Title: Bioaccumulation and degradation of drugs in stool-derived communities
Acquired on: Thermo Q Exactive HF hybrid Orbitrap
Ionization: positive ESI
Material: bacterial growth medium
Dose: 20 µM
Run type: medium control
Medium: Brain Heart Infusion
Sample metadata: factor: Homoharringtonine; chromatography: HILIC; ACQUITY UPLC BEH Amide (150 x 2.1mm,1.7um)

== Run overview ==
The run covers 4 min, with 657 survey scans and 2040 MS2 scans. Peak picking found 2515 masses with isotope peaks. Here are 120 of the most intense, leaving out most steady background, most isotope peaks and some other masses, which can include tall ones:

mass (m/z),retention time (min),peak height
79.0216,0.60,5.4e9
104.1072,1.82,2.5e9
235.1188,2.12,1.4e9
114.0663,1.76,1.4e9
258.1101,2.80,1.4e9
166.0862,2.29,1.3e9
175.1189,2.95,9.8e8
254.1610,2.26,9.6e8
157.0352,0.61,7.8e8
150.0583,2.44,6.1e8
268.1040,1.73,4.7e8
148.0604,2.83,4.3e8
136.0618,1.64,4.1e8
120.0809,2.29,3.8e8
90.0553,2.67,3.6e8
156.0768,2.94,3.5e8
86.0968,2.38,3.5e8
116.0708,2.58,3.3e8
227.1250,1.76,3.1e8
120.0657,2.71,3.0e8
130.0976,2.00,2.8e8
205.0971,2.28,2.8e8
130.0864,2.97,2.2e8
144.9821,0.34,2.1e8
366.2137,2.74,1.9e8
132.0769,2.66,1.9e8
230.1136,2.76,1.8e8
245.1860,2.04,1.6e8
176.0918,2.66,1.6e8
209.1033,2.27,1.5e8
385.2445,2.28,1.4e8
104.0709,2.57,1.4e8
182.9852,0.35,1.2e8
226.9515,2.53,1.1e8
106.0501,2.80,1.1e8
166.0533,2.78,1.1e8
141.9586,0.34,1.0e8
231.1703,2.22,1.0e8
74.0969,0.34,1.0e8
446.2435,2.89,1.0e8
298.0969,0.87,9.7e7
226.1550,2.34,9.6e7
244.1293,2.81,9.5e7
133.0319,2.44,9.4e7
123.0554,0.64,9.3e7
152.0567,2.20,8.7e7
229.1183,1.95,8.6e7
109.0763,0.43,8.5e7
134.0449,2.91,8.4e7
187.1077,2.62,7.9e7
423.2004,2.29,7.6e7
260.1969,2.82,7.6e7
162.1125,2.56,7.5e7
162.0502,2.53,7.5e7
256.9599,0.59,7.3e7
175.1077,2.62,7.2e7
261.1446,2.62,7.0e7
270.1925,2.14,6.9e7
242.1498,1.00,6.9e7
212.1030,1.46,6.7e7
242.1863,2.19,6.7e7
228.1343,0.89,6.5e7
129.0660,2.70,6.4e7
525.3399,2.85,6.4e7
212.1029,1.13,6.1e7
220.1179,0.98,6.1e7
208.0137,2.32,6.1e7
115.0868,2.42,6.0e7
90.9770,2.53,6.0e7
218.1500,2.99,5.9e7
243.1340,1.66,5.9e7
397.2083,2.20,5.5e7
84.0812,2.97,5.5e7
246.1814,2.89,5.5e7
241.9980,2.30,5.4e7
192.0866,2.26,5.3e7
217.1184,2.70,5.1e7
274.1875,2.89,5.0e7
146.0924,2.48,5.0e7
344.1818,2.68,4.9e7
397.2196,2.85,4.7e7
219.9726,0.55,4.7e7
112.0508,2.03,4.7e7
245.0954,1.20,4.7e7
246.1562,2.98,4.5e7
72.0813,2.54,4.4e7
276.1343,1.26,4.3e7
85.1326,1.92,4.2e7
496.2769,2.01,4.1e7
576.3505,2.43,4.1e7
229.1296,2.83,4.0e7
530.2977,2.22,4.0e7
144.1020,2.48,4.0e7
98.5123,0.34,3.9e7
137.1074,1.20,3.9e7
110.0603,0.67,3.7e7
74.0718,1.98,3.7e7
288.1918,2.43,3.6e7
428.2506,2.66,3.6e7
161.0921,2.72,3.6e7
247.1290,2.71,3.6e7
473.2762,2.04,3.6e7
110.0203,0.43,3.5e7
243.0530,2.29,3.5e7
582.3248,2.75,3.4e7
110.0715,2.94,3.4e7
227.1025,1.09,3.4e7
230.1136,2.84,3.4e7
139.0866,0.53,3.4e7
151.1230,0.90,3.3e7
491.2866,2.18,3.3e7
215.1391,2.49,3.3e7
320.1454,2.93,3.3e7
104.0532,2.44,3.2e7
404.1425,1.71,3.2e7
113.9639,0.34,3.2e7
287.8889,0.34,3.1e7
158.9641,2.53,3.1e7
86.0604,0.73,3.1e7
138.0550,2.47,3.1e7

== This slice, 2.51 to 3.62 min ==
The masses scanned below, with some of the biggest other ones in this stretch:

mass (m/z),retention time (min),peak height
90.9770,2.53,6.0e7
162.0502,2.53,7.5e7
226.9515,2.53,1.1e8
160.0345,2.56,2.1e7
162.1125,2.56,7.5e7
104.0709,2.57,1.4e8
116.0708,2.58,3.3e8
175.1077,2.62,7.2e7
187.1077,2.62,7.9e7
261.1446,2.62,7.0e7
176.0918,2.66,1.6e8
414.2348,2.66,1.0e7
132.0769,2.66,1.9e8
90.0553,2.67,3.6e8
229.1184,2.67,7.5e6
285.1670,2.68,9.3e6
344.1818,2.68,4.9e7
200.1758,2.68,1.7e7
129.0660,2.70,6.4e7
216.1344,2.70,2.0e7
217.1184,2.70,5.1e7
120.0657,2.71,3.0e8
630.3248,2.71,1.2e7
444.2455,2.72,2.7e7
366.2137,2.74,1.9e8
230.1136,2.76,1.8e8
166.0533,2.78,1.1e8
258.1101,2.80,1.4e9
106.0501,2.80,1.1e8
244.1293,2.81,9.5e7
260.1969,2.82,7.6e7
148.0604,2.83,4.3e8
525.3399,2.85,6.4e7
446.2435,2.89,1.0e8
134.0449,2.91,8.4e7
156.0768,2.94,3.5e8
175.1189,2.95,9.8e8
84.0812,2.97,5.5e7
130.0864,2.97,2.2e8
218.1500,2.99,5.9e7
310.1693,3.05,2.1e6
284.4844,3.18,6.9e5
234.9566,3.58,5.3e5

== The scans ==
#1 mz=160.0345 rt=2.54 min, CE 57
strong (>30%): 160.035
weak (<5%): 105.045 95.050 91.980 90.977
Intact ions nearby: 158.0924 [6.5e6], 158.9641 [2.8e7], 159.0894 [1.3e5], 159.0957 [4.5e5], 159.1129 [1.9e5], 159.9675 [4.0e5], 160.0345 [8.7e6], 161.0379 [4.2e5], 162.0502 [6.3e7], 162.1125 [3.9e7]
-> Likely inorganic or metal-containing ion. A better scan would help confirm this.

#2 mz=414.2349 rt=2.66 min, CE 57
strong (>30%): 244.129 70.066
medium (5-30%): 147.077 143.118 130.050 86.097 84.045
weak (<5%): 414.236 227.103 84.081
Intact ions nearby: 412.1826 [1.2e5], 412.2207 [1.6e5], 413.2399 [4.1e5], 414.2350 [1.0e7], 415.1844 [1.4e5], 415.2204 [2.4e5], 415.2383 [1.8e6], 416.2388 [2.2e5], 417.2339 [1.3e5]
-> C18H32N5O6+; most likely C18H31N5O6 as [M+H]+. No structure assigned.
Peak formulas, by exact mass: 70.066 C4H8N+ | 84.045 C4H6NO+ | 84.081 C5H10N+ | 86.097 C5H12N+ | 130.050 C5H8NO3+ | 143.118 C7H15N2O+ | 147.077 C5H11N2O3+ | 244.129 C10H18N3O4+ | 414.236 precursor
Candidates for C18H31N5O6 [M+H]+, with the chance of each: 0.06 CC(C)CC(NC(=O)CN)C(=O)N1CCCC1C(=O)NC(CCC(N)=O)C(=O)O (in silico) | 0.05 CCC(C)C(NC(=O)CN)C(=O)N1CCCC1C(=O)NC(CCC(N)=O)C(=O)O (in silico) | 0.89 not listed

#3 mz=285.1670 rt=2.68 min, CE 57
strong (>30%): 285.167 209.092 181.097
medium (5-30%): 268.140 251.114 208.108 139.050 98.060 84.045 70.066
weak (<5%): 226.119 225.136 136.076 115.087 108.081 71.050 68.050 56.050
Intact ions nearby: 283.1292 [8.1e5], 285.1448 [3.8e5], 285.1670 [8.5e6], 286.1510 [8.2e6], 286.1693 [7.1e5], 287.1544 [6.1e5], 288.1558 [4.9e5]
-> C11H21N6O3+; most likely C11H20N6O3 as [M+H]+. No structure assigned.
Peak formulas, by exact mass: 56.050 C3H6N+ | 68.050 C4H6N+ | 70.066 C4H8N+ | 71.050 C4H7O+ | 84.045 C4H6NO+ | 98.060 C5H8NO+ | 108.081 C7H10N+ | 115.087 C5H11N2O+ | 136.076 C8H10NO+ | 139.050 C6H7N2O2+ | 181.097 C9H13N2O2+ | 208.108 C10H14N3O2+ | 225.136 C10H17N4O2+ | 226.119 C10H16N3O3+ | 268.140 C11H18N5O3+ | 285.167 precursor
Candidates for C11H20N6O3 [M+H]+, with the chance of each: 0.14 N=C(N)NCCCC1NC(=O)C(CCC(N)=O)NC1=O (in silico) | 0.86 not listed

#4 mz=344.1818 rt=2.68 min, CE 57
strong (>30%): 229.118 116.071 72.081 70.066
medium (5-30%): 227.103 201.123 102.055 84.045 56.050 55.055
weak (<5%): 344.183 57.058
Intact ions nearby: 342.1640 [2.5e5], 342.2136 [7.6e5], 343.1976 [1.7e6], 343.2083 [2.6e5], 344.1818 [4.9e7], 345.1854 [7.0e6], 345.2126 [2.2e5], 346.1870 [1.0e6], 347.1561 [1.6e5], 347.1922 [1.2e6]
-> C15H26N3O6+; most likely C15H25N3O6 as [M+H]+. No structure assigned. Likely class: Carboxylic acids and derivatives.
Peak formulas, by exact mass: 55.055 C4H7+ | 56.050 C3H6N+ | 70.066 C4H8N+ | 72.081 C4H10N+ | 84.045 C4H6NO+ | 102.055 C4H8NO2+ | 116.071 C5H10NO2+ | 201.123 C9H17N2O3+ | 227.103 C10H15N2O4+ | 229.118 C10H17N2O4+ | 344.183 precursor
Candidates for C15H25N3O6 [M+H]+, with the chance of each: 0.38 Val-Glu-Pro, CC(C)C(N)C(=O)NC(CCC(=O)O)C(=O)N1CCCC1C(=O)O | 0.11 Glu-Val-Pro, CC(C)C(NC(=O)C(N)CCC(=O)O)C(=O)N1CCCC1C(=O)O | 0.51 not listed

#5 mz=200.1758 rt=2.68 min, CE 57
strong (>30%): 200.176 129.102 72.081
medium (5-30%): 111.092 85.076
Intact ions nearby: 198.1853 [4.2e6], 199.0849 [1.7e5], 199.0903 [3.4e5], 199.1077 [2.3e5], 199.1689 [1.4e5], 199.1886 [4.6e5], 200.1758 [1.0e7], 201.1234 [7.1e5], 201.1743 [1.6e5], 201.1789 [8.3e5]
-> Ion formula C10H22N3O+; adduct and structure open.
Peak formulas, by exact mass: 72.081 C4H10N+ | 85.076 C4H9N2+ | 111.092 C6H11N2+ | 129.102 C6H13N2O+ | 200.176 precursor

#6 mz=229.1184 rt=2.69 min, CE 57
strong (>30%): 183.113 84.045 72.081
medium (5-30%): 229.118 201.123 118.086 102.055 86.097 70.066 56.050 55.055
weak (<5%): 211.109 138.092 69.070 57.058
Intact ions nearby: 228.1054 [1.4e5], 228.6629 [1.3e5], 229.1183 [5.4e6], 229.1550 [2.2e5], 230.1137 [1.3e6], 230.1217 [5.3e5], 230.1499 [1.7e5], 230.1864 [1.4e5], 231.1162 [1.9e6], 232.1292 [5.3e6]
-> Elutes with scan 4, whose fragments include this mass, so it may be a piece formed before the scan. Going by this scan only: Ion formula C10H17N2O4+; adduct and structure open.
Peak formulas, by exact mass: 55.055 C4H7+ | 56.050 C3H6N+ | 70.066 C4H8N+ | 72.081 C4H10N+ | 84.045 C4H6NO+ | 86.097 C5H12N+ | 102.055 C4H8NO2+ | 118.086 C5H12NO2+ | 183.113 C9H15N2O2+ | 201.123 C9H17N2O3+ | 229.118 precursor

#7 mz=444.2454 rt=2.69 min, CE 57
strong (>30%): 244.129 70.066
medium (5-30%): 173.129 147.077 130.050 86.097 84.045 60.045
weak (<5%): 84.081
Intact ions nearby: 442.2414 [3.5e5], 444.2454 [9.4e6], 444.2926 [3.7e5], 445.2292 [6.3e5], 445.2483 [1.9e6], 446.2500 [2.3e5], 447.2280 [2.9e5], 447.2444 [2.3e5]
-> C19H34N5O7+; most likely C19H33N5O7 as [M+H]+. No structure assigned.
Peak formulas, by exact mass: 60.045 C2H6NO+ | 70.066 C4H8N+ | 84.045 C4H6NO+ | 86.097 C5H12N+ | 130.050 C5H8NO3+ | 147.077 C5H11N2O3+ | 173.129 C8H17N2O2+ | 244.129 C10H18N3O4+

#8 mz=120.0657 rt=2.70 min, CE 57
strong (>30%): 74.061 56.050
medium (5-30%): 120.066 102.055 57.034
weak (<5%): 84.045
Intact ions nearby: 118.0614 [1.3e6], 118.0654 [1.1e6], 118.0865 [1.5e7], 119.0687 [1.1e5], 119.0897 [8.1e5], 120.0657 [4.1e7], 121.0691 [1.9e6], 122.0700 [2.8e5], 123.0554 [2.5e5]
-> C4H10NO3+; most likely C4H9NO3 as [M+H]+. No structure assigned.
Peak formulas, by exact mass: 56.050 C3H6N+ | 57.034 C3H5O+ | 74.061 C3H8NO+ | 84.045 C4H6NO+ | 102.055 C4H8NO2+ | 120.066 precursor
Candidates for C4H9NO3 [M+H]+, with the chance of each: 0.16 threonine, CC(O)C(N)C(=O)O | 0.84 not listed

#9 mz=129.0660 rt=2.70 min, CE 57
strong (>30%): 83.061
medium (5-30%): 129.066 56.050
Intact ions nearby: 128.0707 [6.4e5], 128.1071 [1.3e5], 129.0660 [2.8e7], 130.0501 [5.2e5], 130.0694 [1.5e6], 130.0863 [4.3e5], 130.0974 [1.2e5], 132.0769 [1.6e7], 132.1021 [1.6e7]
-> Ion formula C5H9N2O2+; adduct and structure open. Possibly formed in the source.
Peak formulas, by exact mass: 56.050 C3H6N+ | 83.061 C4H7N2+ | 129.066 precursor

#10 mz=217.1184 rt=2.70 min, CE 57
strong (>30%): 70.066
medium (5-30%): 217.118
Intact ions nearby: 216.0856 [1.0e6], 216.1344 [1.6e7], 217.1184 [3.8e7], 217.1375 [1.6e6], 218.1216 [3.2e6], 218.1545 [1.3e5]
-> Ion formula C9H17N2O4+; adduct and structure open.
Peak formulas, by exact mass: 70.066 C4H8N+ | 217.118 precursor
Candidates for C9H16N2O4 [M+H]+, with the chance of each: 0.12 2,5-Bis(acetylamino)pentanoic acid, CC(=O)NCCCC(NC(C)=O)C(=O)O | 0.04 prolylthreonine, CC(O)C(NC(=O)C1CCCN1)C(=O)O | 0.84 not listed

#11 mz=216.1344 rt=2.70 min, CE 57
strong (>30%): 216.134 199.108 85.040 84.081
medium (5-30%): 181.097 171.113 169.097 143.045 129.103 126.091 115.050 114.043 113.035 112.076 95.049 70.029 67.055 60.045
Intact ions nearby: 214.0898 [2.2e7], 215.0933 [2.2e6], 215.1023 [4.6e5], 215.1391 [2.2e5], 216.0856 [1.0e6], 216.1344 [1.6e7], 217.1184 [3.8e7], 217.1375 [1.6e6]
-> Ion formula C9H18N3O3+; adduct and structure open. Likely class: Carboxylic acids and derivatives.
Peak formulas, by exact mass: 60.045 C2H6NO+ | 67.055 C5H7+ | 70.029 C3H4NO+ | 84.081 C5H10N+ | 85.040 C3H5N2O+ | 95.049 C6H7O+ | 112.076 C6H10NO+ | 113.035 C4H5N2O2+ | 115.050 C4H7N2O2+ | 126.091 C7H12NO+ | 129.103 C6H13N2O+ | 143.045 C5H7N2O3+ | 169.097 C8H13N2O2+ | 171.113 C8H15N2O2+ | 181.097 C9H13N2O2+ | 199.108 C9H15N2O3+ | 216.134 precursor

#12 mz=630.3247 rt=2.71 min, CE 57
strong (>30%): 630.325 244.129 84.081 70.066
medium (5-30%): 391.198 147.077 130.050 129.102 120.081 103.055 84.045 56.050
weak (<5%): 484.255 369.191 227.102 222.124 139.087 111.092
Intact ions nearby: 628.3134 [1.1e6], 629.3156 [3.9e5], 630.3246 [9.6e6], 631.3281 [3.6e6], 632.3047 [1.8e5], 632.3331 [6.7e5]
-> C30H44N7O8+; most likely C30H43N7O8 as [M+H]+. No structure assigned.
Peak formulas, by exact mass: 56.050 C3H6N+ | 70.066 C4H8N+ | 84.045 C4H6NO+ | 84.081 C5H10N+ | 103.055 C8H7+ | 120.081 C8H10N+ | 129.102 C6H13N2O+ | 130.050 C5H8NO3+ | 147.077 C5H11N2O3+ | 244.129 C10H18N3O4+ | 391.198 C19H27N4O5+ | 630.325 precursor
Candidates for C30H43N7O8 [M+H]+, with the chance of each: 0.23 NCCCCC(NC(=O)C1CCC(=O)N1)C(=O)NC(Cc1ccccc1)C(=O)N1CCCC1C(=O)NC(CCC(N)=O)C(=O)O (in silico) | 0.77 not listed

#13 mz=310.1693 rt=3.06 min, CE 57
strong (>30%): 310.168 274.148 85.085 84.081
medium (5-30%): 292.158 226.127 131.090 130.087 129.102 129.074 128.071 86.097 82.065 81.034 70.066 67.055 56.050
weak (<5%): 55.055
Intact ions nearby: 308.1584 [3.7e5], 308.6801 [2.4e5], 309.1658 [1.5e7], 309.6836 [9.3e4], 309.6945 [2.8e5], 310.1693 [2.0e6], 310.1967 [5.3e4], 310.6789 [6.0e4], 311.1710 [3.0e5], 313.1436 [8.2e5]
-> Ion formula C12H25N2O7+; adduct and structure open. What was isolated is the M+1 isotope of that ion.

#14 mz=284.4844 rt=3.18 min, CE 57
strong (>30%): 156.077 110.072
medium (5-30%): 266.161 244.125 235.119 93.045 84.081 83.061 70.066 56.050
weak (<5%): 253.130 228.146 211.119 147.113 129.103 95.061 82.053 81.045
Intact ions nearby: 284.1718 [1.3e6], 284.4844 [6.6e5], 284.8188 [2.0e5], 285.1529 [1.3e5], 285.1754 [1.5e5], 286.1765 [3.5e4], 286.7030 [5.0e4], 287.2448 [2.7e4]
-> Low-mass fragments fit 84.081 C5H10N+, 83.061 C4H7N2+, 70.066 C4H8N+, 56.050 C3H6N+. The spectrum may be mixed.

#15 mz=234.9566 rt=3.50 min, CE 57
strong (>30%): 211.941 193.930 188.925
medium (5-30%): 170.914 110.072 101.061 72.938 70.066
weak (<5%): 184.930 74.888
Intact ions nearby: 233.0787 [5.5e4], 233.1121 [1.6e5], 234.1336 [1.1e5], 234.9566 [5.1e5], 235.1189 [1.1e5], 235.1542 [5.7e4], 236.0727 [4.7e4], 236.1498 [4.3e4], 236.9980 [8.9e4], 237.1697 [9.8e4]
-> Likely inorganic or metal-containing ion.

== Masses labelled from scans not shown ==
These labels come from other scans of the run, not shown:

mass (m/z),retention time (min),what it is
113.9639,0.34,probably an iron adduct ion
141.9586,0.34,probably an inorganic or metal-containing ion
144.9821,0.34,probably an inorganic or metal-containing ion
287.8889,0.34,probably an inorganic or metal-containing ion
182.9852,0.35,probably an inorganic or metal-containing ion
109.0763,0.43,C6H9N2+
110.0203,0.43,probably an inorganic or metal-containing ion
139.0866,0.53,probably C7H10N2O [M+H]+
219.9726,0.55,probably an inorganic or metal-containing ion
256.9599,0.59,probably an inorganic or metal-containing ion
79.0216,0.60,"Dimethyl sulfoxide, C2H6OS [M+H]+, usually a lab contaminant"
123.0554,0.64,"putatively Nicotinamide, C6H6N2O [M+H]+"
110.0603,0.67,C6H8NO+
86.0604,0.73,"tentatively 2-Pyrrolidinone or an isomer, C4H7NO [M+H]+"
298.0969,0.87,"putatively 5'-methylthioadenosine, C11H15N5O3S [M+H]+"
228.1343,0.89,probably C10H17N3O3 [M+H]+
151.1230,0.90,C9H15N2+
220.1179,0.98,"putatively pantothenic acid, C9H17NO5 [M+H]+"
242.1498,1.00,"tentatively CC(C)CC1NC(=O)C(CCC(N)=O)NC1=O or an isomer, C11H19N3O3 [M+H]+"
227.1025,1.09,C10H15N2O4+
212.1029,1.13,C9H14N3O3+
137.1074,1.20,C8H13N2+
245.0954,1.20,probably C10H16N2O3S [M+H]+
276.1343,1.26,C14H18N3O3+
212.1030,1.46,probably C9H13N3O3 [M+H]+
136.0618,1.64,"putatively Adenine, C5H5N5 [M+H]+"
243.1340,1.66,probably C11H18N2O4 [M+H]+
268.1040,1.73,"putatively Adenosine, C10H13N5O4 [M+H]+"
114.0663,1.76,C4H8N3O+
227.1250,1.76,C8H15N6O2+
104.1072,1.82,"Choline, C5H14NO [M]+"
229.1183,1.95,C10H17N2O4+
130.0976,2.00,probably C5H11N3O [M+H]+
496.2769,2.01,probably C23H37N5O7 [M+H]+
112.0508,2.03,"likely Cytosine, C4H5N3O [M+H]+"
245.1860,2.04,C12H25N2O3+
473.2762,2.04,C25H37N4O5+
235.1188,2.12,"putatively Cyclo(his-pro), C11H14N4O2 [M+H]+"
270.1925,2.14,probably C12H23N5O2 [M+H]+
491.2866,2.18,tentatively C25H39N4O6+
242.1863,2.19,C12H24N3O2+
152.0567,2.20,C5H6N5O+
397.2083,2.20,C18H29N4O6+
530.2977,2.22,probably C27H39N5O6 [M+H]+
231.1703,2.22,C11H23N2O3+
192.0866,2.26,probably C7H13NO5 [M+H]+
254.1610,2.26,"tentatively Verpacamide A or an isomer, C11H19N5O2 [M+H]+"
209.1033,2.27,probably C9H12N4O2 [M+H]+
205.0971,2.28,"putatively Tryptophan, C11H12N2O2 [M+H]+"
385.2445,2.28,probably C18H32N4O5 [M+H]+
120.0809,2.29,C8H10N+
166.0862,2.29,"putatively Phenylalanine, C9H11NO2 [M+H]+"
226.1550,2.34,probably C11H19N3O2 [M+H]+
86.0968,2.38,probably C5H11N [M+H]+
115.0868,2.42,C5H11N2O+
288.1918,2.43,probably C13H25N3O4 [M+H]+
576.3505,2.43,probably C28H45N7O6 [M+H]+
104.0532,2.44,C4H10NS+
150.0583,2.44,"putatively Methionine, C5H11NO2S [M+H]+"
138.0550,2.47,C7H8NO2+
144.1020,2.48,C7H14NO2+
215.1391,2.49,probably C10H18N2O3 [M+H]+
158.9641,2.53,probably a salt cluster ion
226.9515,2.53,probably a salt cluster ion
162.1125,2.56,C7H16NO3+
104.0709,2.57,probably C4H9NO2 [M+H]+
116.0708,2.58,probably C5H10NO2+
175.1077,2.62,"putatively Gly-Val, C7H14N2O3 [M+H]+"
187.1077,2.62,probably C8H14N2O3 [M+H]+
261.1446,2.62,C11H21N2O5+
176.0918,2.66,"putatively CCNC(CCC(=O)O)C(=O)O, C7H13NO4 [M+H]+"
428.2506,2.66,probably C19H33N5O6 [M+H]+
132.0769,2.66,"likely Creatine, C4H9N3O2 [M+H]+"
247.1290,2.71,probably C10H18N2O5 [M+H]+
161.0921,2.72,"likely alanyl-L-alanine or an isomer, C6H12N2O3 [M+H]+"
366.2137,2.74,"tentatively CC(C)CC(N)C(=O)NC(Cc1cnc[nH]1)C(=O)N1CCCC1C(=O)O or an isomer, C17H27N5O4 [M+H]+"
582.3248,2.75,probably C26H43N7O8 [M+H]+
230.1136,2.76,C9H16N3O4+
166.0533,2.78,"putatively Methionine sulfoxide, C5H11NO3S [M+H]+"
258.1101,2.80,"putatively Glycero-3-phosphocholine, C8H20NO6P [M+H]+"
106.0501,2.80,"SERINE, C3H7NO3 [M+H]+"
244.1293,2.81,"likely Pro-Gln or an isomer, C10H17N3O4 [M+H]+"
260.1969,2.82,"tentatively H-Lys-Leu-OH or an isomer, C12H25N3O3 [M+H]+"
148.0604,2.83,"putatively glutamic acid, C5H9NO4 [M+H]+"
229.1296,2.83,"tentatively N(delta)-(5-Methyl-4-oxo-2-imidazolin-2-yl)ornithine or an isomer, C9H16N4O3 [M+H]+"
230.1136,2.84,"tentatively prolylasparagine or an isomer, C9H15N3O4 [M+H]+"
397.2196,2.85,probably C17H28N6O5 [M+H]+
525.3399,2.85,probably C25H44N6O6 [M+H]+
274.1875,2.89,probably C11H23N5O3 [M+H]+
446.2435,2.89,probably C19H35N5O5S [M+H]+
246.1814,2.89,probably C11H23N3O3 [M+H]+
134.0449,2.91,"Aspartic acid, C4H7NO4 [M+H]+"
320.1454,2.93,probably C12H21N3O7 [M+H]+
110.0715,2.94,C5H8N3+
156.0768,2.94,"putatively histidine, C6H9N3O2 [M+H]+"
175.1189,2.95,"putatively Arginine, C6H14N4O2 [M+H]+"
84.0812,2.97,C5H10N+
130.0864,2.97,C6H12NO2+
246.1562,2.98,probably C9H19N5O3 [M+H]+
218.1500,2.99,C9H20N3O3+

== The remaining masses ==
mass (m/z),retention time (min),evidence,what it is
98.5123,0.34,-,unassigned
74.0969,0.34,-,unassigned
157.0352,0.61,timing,"probably [2M+H]+ of the molecule that gives 79.0216 (Dimethyl sulfoxide), usually a lab contaminant"
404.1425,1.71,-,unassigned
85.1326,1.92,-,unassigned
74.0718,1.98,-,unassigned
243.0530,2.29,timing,probably [M+K]+ of the molecule that gives 205.0971 (putatively Tryptophan)
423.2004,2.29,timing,probably [M+K]+ of the molecule that gives 385.2445 (C18H32N4O5)
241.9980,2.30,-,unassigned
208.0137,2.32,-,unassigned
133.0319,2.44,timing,probably [M+H-NH3]+ of the molecule that gives 150.0583 (putatively Methionine)
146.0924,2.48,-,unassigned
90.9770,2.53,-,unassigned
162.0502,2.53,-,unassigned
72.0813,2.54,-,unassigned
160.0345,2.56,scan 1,probably an inorganic or metal-containing ion
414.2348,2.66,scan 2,probably C18H31N5O6 [M+H]+
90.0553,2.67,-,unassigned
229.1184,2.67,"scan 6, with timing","C10H17N2O4+, probably an in-source fragment of the molecule that gives 344.1818 (C15H25N3O6)"
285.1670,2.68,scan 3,probably C11H20N6O3 [M+H]+
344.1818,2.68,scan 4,probably C15H25N3O6 [M+H]+
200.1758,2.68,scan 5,C10H22N3O+
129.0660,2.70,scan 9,C5H9N2O2+
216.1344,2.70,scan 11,C9H18N3O3+
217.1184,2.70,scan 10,C9H17N2O4+
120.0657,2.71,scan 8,probably C4H9NO3 [M+H]+
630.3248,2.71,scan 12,probably C30H43N7O8 [M+H]+
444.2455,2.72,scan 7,probably C19H33N5O7 [M+H]+
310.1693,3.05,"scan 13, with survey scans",probably an isotope peak of 309.1659
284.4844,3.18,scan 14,unassigned
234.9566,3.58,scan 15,probably an inorganic or metal-containing ion

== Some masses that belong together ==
- At 0.60 min, 2 masses probably come from one molecule, Dimethyl sulfoxide (C2H6OS), usually a lab contaminant: 79.0216 [M+H]+ and 157.0352 [2M+H]+.
- At 2.28 min, 2 masses probably come from one molecule, putatively Tryptophan (C11H12N2O2): 205.0971 [M+H]+ and 243.0530 [M+K]+.
- At 2.28 min, 2 masses probably come from one molecule, C18H32N4O5: 385.2445 [M+H]+ and 423.2004 [M+K]+.
- At 2.44 min, 2 masses probably come from one molecule, putatively Methionine (C5H11NO2S): 150.0583 [M+H]+ and 133.0319 [M+H-NH3]+.
- At 2.68 min, 2 masses probably come from one molecule, C15H25N3O6: 344.1818 [M+H]+ and 229.1184 fragment.